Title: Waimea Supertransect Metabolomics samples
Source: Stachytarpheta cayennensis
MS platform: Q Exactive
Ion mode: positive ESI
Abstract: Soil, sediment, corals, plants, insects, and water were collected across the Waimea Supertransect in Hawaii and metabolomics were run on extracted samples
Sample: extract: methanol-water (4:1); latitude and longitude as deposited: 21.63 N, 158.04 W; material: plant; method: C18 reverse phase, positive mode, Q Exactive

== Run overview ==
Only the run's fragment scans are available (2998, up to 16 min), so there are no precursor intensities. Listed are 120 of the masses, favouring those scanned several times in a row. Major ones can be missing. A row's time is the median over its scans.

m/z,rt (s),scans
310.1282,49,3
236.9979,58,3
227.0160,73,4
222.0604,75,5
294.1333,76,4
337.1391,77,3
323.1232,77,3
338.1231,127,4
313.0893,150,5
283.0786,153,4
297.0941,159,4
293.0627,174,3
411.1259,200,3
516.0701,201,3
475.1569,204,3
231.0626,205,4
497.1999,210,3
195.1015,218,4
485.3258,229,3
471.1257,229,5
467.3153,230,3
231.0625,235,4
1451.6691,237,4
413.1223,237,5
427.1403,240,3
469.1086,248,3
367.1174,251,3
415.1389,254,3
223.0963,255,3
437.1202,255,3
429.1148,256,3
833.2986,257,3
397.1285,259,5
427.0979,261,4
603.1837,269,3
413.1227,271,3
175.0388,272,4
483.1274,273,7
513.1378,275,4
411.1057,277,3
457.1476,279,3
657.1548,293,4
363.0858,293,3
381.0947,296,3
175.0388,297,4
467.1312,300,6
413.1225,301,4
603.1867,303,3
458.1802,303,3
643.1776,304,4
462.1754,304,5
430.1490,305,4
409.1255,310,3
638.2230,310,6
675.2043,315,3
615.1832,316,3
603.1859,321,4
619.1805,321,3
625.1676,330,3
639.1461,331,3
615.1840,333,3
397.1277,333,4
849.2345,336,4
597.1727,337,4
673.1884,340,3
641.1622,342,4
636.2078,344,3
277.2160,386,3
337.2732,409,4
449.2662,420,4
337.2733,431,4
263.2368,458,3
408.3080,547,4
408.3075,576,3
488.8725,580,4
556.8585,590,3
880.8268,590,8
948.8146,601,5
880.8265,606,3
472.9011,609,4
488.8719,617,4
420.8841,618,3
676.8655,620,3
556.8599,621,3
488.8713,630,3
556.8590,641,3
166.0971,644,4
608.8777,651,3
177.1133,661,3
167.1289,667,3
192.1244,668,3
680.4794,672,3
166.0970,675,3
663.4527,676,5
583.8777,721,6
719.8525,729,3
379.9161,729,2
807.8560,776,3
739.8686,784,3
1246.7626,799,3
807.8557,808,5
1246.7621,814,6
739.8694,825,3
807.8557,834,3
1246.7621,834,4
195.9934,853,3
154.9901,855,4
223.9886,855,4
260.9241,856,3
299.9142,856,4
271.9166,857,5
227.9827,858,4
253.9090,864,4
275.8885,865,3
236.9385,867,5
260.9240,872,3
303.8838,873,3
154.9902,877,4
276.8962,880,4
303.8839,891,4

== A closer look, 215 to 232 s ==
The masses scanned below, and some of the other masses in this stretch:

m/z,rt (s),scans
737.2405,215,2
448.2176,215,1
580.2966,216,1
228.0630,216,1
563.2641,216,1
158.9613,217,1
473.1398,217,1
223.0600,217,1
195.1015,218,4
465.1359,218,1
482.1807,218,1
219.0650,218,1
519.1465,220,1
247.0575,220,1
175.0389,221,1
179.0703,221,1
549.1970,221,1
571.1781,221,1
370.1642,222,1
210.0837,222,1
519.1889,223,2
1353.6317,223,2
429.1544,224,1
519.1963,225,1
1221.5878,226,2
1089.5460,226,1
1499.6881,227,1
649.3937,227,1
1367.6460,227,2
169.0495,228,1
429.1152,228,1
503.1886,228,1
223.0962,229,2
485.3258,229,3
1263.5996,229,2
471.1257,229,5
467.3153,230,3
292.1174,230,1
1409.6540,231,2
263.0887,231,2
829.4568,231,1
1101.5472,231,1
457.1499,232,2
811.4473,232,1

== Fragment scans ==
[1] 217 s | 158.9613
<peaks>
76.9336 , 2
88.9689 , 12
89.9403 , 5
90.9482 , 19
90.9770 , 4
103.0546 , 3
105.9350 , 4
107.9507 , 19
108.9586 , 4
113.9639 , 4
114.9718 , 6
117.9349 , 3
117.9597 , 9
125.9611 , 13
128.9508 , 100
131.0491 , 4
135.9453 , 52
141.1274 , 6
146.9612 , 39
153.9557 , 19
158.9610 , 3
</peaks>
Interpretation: Likely salt cluster ion.

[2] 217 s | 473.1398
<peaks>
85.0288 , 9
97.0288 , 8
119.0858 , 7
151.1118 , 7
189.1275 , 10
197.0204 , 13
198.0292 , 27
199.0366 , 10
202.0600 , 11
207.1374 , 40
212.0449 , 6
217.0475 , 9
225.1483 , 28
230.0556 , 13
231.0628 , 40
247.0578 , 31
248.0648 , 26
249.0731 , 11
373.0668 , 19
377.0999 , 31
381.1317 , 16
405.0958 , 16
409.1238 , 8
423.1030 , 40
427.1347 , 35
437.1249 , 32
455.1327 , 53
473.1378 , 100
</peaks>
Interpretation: Precursor loses CH2O2 to 427.1347. Low-mass fragments fit 151.1118 C10H15O+, 119.0858 C9H11+, 97.0288 C5H5O2+, 85.0288 C4H5O2+.

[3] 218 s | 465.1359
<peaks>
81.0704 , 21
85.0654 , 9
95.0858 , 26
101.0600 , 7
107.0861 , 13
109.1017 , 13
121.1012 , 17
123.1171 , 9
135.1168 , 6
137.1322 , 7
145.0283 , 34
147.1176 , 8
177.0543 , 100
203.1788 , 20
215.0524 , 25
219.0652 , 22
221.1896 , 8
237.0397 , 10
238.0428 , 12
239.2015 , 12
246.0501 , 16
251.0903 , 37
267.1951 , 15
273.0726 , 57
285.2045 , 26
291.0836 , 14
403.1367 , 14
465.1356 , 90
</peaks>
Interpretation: Tentative composition C20H26NaO11+.
Fragment ions:
  81.0704: C6H9+
  85.0654: C5H9O+
  95.0858: C7H11+
  101.0600: C5H9O2+
  107.0861: C8H11+
  109.1017: C8H13+
  121.1012: C9H13+
  123.1171: C9H15+
  135.1168: C10H15+
  137.1322: C10H17+
  145.0283: C9H5O2+
  147.1176: C11H15+
  177.0543: C10H9O3+
  215.0524: C7H12NaO6+
  219.0652: C12H11O4+
  237.0397: C11H9O6+
  246.0501: C11H11NaO5+•
  251.0903: C11H16NaO5+
  291.0836: C13H16NaO6+
  403.1367: C19H24NaO8+ (loss of CH2O3)
  465.1356: precursor

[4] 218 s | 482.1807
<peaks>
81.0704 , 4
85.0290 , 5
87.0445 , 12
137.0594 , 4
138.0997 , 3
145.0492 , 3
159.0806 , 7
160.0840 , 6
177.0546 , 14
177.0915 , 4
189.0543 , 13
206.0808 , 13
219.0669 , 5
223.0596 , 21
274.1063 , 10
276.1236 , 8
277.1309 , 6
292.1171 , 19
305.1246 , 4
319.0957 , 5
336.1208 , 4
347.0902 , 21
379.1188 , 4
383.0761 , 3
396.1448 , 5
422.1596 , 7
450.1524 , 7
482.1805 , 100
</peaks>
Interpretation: Low-mass fragments fit 87.0445 C4H7O2+, 85.0290 C4H5O2+, 81.0704 C6H9+.

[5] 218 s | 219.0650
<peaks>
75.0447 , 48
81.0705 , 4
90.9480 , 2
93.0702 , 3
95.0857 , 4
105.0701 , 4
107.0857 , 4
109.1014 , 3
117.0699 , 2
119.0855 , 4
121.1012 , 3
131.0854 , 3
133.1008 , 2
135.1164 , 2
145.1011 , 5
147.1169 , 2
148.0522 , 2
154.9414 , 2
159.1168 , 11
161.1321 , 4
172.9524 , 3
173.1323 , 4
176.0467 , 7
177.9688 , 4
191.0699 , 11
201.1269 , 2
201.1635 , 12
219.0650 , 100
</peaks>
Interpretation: Composition C12H11O4+; not identified further.

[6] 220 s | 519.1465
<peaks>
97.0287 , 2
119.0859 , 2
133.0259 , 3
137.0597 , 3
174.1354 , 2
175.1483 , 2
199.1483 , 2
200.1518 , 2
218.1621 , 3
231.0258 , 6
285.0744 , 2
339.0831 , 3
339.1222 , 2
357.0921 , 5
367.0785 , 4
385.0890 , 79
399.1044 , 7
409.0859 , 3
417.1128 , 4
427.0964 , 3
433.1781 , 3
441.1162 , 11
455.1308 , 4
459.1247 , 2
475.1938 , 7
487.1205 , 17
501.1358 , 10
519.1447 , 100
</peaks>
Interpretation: Ranked ion formulas (unconfirmed): C20H27N2O14+ 0.14.

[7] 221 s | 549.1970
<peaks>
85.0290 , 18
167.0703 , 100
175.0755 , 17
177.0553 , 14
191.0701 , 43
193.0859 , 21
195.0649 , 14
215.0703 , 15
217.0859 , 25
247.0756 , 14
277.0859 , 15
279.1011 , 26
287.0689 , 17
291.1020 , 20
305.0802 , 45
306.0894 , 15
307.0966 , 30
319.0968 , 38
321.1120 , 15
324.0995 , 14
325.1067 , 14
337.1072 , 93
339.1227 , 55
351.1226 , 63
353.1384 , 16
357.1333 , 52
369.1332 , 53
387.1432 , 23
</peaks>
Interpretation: Tentatively COc1cc(C2Oc3c(OC)cc(C=CC=O)cc3C2COC2OC(CO)C(O)C(O)C2O)cc(OC)c1O or a related isomer (C27H32O12, [M+H]+).
Candidates for C27H32O12 [M+H]+, with the chance of each:
  COc1cc(C2Oc3c(OC)cc(C=CC=O)cc3C2COC2OC(CO)C(O)C(O)C2O)cc(OC)c1O 29%
  something else 71%
Fragment ions:
  85.0290: C4H5O2+
  167.0703: C9H11O3+
  175.0755: C11H11O2+
  177.0553: C10H9O3+
  191.0701: C11H11O3+
  193.0859: C11H13O3+
  195.0649: C10H11O4+
  215.0703: C13H11O3+
  217.0859: C13H13O3+
  247.0756: C17H11O2+
  277.0859: C18H13O3+
  291.1020: C19H15O3+
  306.0894: C19H14O4+•
  307.0966: C19H15O4+
  321.1120: C20H17O4+
  324.0995: C19H16O5+•
  325.1067: C19H17O5+
  337.1072: C20H17O5+
  339.1227: C20H19O5+
  351.1226: C21H19O5+
  353.1384: C21H21O5+
  357.1333: C20H21O6+
  369.1332: C21H21O6+

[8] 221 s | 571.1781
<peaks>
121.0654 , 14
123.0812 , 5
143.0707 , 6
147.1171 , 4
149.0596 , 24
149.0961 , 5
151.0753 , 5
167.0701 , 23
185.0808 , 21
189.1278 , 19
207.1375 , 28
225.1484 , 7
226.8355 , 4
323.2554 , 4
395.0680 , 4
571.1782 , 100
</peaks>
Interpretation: Appears at about the same time as scan 7, and the two masses fit one molecule, C27H32O12, as [M+H]+ there and [M+Na]+ here. The ion is then C27H32NaO12+.
Fragment ions:
  121.0654: C8H9O+
  123.0812: C8H11O+
  143.0707: C7H11O3+
  147.1171: C11H15+
  149.0596: C9H9O2+
  149.0961: C10H13O+
  151.0753: C9H11O2+
  167.0701: C9H11O3+
  185.0808: C9H13O4+
  189.1278: C13H17O+
  207.1375: C13H19O2+
  225.1484: C13H21O3+
  571.1782: precursor

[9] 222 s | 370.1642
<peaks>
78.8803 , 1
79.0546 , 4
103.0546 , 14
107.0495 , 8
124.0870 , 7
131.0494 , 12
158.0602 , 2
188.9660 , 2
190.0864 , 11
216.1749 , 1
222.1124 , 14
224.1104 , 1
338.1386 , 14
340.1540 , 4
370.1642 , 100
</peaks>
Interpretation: Tentative composition C21H24NO5+.
Fragment ions:
  79.0546: C6H7+
  103.0546: C8H7+
  107.0495: C7H7O+
  131.0494: C9H7O+
  158.0602: C10H8NO+
  190.0864: C11H12NO2+
  222.1124: C12H16NO3+
  338.1386: C20H20NO4+ (loss of CH4O)
  340.1540: C20H22NO4+ (loss of CH2O)
  370.1642: precursor

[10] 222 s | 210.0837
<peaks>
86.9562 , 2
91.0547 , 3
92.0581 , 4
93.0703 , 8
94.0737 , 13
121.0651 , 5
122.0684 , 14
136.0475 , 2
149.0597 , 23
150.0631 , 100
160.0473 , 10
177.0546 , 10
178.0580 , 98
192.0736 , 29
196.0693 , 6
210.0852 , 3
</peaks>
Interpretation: Composition C11H13O4+; not identified further. What was isolated is the M+1 isotope of that ion.

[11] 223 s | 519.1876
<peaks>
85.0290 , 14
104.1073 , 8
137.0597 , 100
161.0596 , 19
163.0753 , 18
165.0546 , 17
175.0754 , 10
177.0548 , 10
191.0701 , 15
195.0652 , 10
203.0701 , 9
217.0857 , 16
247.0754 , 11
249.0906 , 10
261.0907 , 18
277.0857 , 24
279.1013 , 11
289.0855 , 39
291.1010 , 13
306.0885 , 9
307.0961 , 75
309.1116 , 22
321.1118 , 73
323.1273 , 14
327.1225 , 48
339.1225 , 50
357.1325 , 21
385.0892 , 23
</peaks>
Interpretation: Composition C26H31O11+; not identified further.
Fragment ions:
  85.0290: C4H5O2+
  137.0597: C8H9O2+
  161.0596: C10H9O2+
  163.0753: C10H11O2+
  165.0546: C9H9O3+
  175.0754: C11H11O2+
  177.0548: C10H9O3+
  191.0701: C11H11O3+
  195.0652: C10H11O4+
  203.0701: C12H11O3+
  217.0857: C13H13O3+
  247.0754: C17H11O2+
  249.0906: C17H13O2+
  261.0907: C18H13O2+
  277.0857: C18H13O3+
  279.1013: C18H15O3+
  307.0961: C19H15O4+
  321.1118: C20H17O4+
  327.1225: C19H19O5+
  339.1225: C20H19O5+

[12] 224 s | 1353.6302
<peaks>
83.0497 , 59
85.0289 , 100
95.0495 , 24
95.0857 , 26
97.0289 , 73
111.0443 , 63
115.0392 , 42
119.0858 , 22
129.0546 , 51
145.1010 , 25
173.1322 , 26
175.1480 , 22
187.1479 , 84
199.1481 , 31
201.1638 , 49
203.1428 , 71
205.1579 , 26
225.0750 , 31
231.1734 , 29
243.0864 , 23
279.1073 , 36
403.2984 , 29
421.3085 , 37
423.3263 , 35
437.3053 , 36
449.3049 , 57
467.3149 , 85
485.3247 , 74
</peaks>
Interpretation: Tentative composition C63H101O31+.
Fragment ions:
  83.0497: C5H7O+
  85.0289: C4H5O2+
  95.0495: C6H7O+
  95.0857: C7H11+
  97.0289: C5H5O2+
  111.0443: C6H7O2+
  115.0392: C5H7O3+
  119.0858: C9H11+
  129.0546: C6H9O3+
  145.1010: C11H13+
  173.1322: C13H17+
  175.1480: C13H19+
  187.1479: C14H19+
  199.1481: C15H19+
  201.1638: C15H21+
  203.1428: C14H19O+
  243.0864: C11H15O6+
  279.1073: C11H19O8+
  423.3263: C29H43O2+
  437.3053: C29H41O3+
  449.3049: C30H41O3+

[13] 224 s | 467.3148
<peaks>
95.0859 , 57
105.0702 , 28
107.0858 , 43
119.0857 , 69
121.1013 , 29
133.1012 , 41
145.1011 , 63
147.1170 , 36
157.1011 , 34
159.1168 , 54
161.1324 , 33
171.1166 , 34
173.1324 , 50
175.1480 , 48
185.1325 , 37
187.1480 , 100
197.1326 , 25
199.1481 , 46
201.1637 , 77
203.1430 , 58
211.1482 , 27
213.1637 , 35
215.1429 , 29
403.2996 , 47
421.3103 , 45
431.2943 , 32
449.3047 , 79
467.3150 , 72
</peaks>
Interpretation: Level 3: related to the [M+H]+ ion of Dysolenticin B, CC(C)=CC1C=C(C2CCC3(C)C4=CCC5C(C)(C)C(=O)CCC5(C)C4CCC23C)C(=O)O1, with +O (+15.9949 Da). That gives C30H42O4 ([M+H]+). Treat the relationship as a lead only.
Fragment ions:
  107.0858: C8H11+
  119.0857: C9H11+
  121.1013: C9H13+
  133.1012: C10H13+
  145.1011: C11H13+
  147.1170: C11H15+
  157.1011: C12H13+
  159.1168: C12H15+
  161.1324: C12H17+
  171.1166: C13H15+
  173.1324: C13H17+
  175.1480: C13H19+
  185.1325: C14H17+
  187.1480: C14H19+
  197.1326: C15H17+
  199.1481: C15H19+
  201.1637: C15H21+
  203.1430: C14H19O+
  211.1482: C16H19+
  213.1637: C16H21+
  215.1429: C15H19O+
  403.2996: C29H39O+ (loss of CH2O2 + H2O)
  421.3103: C29H41O2+ (loss of CH2O2)
  449.3047: C30H41O3+ (loss of H2O)
  467.3150: precursor

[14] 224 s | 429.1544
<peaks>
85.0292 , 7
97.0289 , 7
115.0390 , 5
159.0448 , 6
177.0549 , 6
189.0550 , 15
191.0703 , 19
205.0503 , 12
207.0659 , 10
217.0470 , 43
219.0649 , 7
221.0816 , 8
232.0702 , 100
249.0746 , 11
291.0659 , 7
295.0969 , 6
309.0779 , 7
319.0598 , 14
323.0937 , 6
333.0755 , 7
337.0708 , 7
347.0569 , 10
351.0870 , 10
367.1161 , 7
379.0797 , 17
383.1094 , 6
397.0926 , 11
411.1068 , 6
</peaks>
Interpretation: Low-mass fragments fit 115.0390 C5H7O3+, 97.0289 C5H5O2+, 85.0292 C4H5O2+.

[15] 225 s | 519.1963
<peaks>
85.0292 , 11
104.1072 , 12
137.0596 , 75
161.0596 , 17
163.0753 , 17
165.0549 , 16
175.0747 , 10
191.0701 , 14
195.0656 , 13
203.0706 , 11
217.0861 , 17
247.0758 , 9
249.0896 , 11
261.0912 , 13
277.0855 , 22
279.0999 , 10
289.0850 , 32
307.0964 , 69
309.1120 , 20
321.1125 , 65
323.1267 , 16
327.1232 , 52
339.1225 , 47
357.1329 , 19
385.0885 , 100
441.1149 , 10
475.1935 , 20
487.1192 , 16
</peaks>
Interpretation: Low-mass fragments fit 104.1072 C5H14NO+, 85.0292 C4H5O2+.

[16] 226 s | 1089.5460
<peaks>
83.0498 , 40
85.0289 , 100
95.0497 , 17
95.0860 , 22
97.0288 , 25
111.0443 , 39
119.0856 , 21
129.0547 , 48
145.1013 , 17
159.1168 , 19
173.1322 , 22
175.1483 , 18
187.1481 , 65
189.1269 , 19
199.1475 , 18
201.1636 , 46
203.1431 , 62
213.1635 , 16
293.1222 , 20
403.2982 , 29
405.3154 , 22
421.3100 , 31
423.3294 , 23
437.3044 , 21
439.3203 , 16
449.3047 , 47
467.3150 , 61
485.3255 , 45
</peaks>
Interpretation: Composition C53H85O23+; not identified further.
Fragment ions:
  83.0498: C5H7O+
  85.0289: C4H5O2+
  95.0497: C6H7O+
  95.0860: C7H11+
  97.0288: C5H5O2+
  111.0443: C6H7O2+
  119.0856: C9H11+
  129.0547: C6H9O3+
  145.1013: C11H13+
  159.1168: C12H15+
  173.1322: C13H17+
  175.1483: C13H19+
  187.1481: C14H19+
  189.1269: C13H17O+
  201.1636: C15H21+
  203.1431: C14H19O+
  213.1635: C16H21+
  405.3154: C29H41O+
  421.3100: C29H41O2+
  439.3203: C29H43O3+
  449.3047: C30H41O3+
  467.3150: C30H43O4+
  485.3255: C30H45O5+

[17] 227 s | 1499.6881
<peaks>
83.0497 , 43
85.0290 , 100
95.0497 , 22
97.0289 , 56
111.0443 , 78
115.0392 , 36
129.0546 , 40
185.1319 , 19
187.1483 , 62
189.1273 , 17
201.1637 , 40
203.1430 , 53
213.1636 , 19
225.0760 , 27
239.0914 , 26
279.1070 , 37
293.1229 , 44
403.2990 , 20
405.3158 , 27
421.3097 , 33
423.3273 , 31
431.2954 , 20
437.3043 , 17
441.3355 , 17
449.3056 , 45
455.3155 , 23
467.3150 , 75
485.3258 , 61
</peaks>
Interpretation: Low-mass fragments fit 129.0546 C6H9O3+, 115.0392 C5H7O3+, 111.0443 C6H7O2+, 97.0289 C5H5O2+, 95.0497 C6H7O+, 85.0290 C4H5O2+, 83.0497 C5H7O+.

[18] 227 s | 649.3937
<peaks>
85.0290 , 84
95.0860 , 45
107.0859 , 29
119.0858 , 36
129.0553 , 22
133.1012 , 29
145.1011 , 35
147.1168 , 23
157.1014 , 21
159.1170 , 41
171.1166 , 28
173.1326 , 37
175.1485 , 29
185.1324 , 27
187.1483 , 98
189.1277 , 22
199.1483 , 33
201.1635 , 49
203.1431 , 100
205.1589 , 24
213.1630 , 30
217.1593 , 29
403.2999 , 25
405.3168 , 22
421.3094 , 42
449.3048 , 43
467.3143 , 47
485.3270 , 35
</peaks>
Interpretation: Ion C36H57O10+, likely [M+H]+ of C36H56O10; structure open.
Fragment ions:
  85.0290: C4H5O2+
  95.0860: C7H11+
  107.0859: C8H11+
  119.0858: C9H11+
  129.0553: C6H9O3+
  133.1012: C10H13+
  145.1011: C11H13+
  147.1168: C11H15+
  157.1014: C12H13+
  159.1170: C12H15+
  171.1166: C13H15+
  173.1326: C13H17+
  175.1485: C13H19+
  185.1324: C14H17+
  187.1483: C14H19+
  189.1277: C13H17O+
  199.1483: C15H19+
  201.1635: C15H21+
  203.1431: C14H19O+
  205.1589: C14H21O+
  217.1593: C15H21O+
  405.3168: C29H41O+
  485.3270: C30H45O5+

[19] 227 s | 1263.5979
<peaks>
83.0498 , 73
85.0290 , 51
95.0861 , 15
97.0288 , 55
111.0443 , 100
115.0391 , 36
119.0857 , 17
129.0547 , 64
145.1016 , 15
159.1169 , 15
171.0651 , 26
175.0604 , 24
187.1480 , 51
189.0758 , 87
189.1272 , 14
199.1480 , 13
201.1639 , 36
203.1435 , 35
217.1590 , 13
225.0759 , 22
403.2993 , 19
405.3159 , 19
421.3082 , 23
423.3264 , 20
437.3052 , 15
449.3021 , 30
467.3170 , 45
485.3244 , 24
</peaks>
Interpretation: Composition C60H95O28+; not identified further.
Fragment ions:
  83.0498: C5H7O+
  85.0290: C4H5O2+
  95.0861: C7H11+
  97.0288: C5H5O2+
  111.0443: C6H7O2+
  115.0391: C5H7O3+
  119.0857: C9H11+
  129.0547: C6H9O3+
  145.1016: C11H13+
  159.1169: C12H15+
  171.0651: C8H11O4+
  175.0604: C7H11O5+
  187.1480: C14H19+
  189.0758: C8H13O5+
  189.1272: C13H17O+
  199.1480: C15H19+
  201.1639: C15H21+
  203.1435: C14H19O+
  217.1590: C15H21O+
  225.0759: C11H13O5+
  403.2993: C29H39O+
  405.3159: C29H41O+
  423.3264: C29H43O2+
  437.3052: C29H41O3+
  467.3170: C30H43O4+

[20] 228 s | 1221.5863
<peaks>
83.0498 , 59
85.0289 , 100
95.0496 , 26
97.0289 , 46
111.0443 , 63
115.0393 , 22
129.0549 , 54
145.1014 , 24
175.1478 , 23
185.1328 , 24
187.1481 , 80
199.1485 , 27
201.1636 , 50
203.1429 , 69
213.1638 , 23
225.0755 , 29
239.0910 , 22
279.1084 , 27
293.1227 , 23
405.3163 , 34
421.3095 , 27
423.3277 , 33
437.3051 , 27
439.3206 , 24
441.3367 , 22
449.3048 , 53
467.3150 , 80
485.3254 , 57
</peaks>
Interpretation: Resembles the [M+H-H2O]+ spectrum of Butyroside B (CC1OC(OC2C(OC(=O)C34CCC(C)(C)CC3C3=CCC5C6(C)CC(O)C(OC7OC(CO)C(O)C(O)C7O)C(C)(CO)C6C(O)CC5(C)C3(C)CC4O)OCC(O)C2O)C(O)C(O)C1OC1OCC(O)C(OC2OCC(O)(CO)C2O)C1O, m/z 1207.5742); the precursor differs by +CH2. Ion formula C58H93O27+. The link is tentative.
Fragment ions:
  85.0289: C4H5O2+
  97.0289: C5H5O2+
  111.0443: C6H7O2+
  115.0393: C5H7O3+
  129.0549: C6H9O3+
  145.1014: C11H13+
  175.1478: C13H19+
  185.1328: C14H17+
  187.1481: C14H19+
  199.1485: C15H19+
  201.1636: C15H21+
  203.1429: C14H19O+
  213.1638: C16H21+
  225.0755: C11H13O5+
  239.0910: C12H15O5+
  279.1084: C11H19O8+
  293.1227: C12H21O8+
  405.3163: C29H41O+
  423.3277: C29H43O2+
  437.3051: C29H41O3+
  439.3206: C29H43O3+
  441.3367: C29H45O3+
  449.3048: C30H41O3+
  467.3150: C30H43O4+

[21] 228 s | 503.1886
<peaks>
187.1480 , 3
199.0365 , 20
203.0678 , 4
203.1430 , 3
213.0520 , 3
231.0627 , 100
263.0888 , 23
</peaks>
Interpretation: Tentative composition C24H32NaO10+.
Fragment ions:
  199.0365: C10H8NaO3+
  231.0627: C11H12NaO4+
  263.0888: C12H16NaO5+

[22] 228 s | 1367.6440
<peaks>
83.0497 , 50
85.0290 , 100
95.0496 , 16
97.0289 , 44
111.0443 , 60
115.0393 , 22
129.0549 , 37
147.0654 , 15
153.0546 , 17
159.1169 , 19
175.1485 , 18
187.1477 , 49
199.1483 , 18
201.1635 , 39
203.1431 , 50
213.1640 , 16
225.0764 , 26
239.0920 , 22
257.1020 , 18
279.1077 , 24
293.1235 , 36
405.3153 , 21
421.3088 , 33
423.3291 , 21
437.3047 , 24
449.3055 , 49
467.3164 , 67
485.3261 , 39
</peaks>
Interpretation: Tentative composition C64H103O31+.
Fragment ions:
  83.0497: C5H7O+
  85.0290: C4H5O2+
  95.0496: C6H7O+
  97.0289: C5H5O2+
  111.0443: C6H7O2+
  115.0393: C5H7O3+
  129.0549: C6H9O3+
  147.0654: C6H11O4+
  153.0546: C8H9O3+
  159.1169: C12H15+
  175.1485: C13H19+
  187.1477: C14H19+
  199.1483: C15H19+
  201.1635: C15H21+
  203.1431: C14H19O+
  213.1640: C16H21+
  225.0764: C11H13O5+
  239.0920: C12H15O5+
  257.1020: C12H17O6+
  279.1077: C11H19O8+
  293.1235: C12H21O8+
  405.3153: C29H41O+
  437.3047: C29H41O3+
  449.3055: C30H41O3+
  467.3164: C30H43O4+
  485.3261: C30H45O5+

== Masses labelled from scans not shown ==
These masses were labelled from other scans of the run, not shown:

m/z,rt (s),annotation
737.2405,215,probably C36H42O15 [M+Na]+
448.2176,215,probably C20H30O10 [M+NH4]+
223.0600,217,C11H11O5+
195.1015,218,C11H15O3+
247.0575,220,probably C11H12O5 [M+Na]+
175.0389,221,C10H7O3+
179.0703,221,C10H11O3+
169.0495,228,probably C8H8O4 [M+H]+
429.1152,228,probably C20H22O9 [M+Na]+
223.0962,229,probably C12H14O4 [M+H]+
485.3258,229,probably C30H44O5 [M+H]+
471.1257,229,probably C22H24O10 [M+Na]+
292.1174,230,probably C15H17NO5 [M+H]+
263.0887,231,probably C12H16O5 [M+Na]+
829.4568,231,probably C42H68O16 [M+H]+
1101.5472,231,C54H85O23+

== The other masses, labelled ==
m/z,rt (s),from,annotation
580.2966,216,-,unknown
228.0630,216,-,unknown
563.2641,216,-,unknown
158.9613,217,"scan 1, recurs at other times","probably a salt cluster ion (perhaps background, or a peak's tail)"
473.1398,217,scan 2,unknown
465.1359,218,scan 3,tentatively C20H26NaO11+
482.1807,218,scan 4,unknown
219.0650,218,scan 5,probably C12H11O4+
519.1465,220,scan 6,unknown
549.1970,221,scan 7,"tentatively COc1cc(C2Oc3c(OC)cc(C=CC=O)cc3C2COC2OC(CO)C(O)C(O)C2O)cc(OC)c1O or an isomer, C27H32O12 [M+H]+"
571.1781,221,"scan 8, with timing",probably [M+Na]+ of the molecule that gives 549.1970 (C27H32O12)
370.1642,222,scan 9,tentatively C21H24NO5+
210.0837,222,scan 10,perhaps an isotope peak of C11H13O4+
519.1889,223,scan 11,C26H31O11+
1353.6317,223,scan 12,tentatively C63H101O31+
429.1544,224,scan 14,unknown
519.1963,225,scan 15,unknown
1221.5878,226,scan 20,C58H93O27+
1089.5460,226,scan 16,C53H85O23+
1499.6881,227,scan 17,unknown
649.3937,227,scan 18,probably C36H56O10 [M+H]+
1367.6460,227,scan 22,tentatively C64H103O31+
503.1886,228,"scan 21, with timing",probably [2M+Na]+ of the molecule that gives 263.0887 (C12H16O5)
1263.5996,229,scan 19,C60H95O28+
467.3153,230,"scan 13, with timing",probably [M+H-H2O]+ of the molecule that gives 485.3258 (C30H44O5)
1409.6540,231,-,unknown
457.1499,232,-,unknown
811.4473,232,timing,probably [M+H-H2O]+ of the molecule that gives 829.4568 (C42H68O16)

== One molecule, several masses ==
- At 221 s, 2 masses probably come from one molecule, tentatively COc1cc(C2Oc3c(OC)cc(C=CC=O)cc3C2COC2OC(CO)C(O)C(O)C2O)cc(OC)c1O or an isomer (C27H32O12): 549.1970 [M+H]+ and 571.1781 [M+Na]+.
- At 229 s, 2 masses probably come from one molecule, C30H44O5: 485.3258 [M+H]+ and 467.3153 [M+H-H2O]+.
- At 231 s, 2 masses probably come from one molecule, C12H16O5: 263.0887 [M+Na]+ and 503.1886 [2M+Na]+.
- At 231 s, 2 masses probably come from one molecule, C42H68O16: 829.4568 [M+H]+ and 811.4473 [M+H-H2O]+.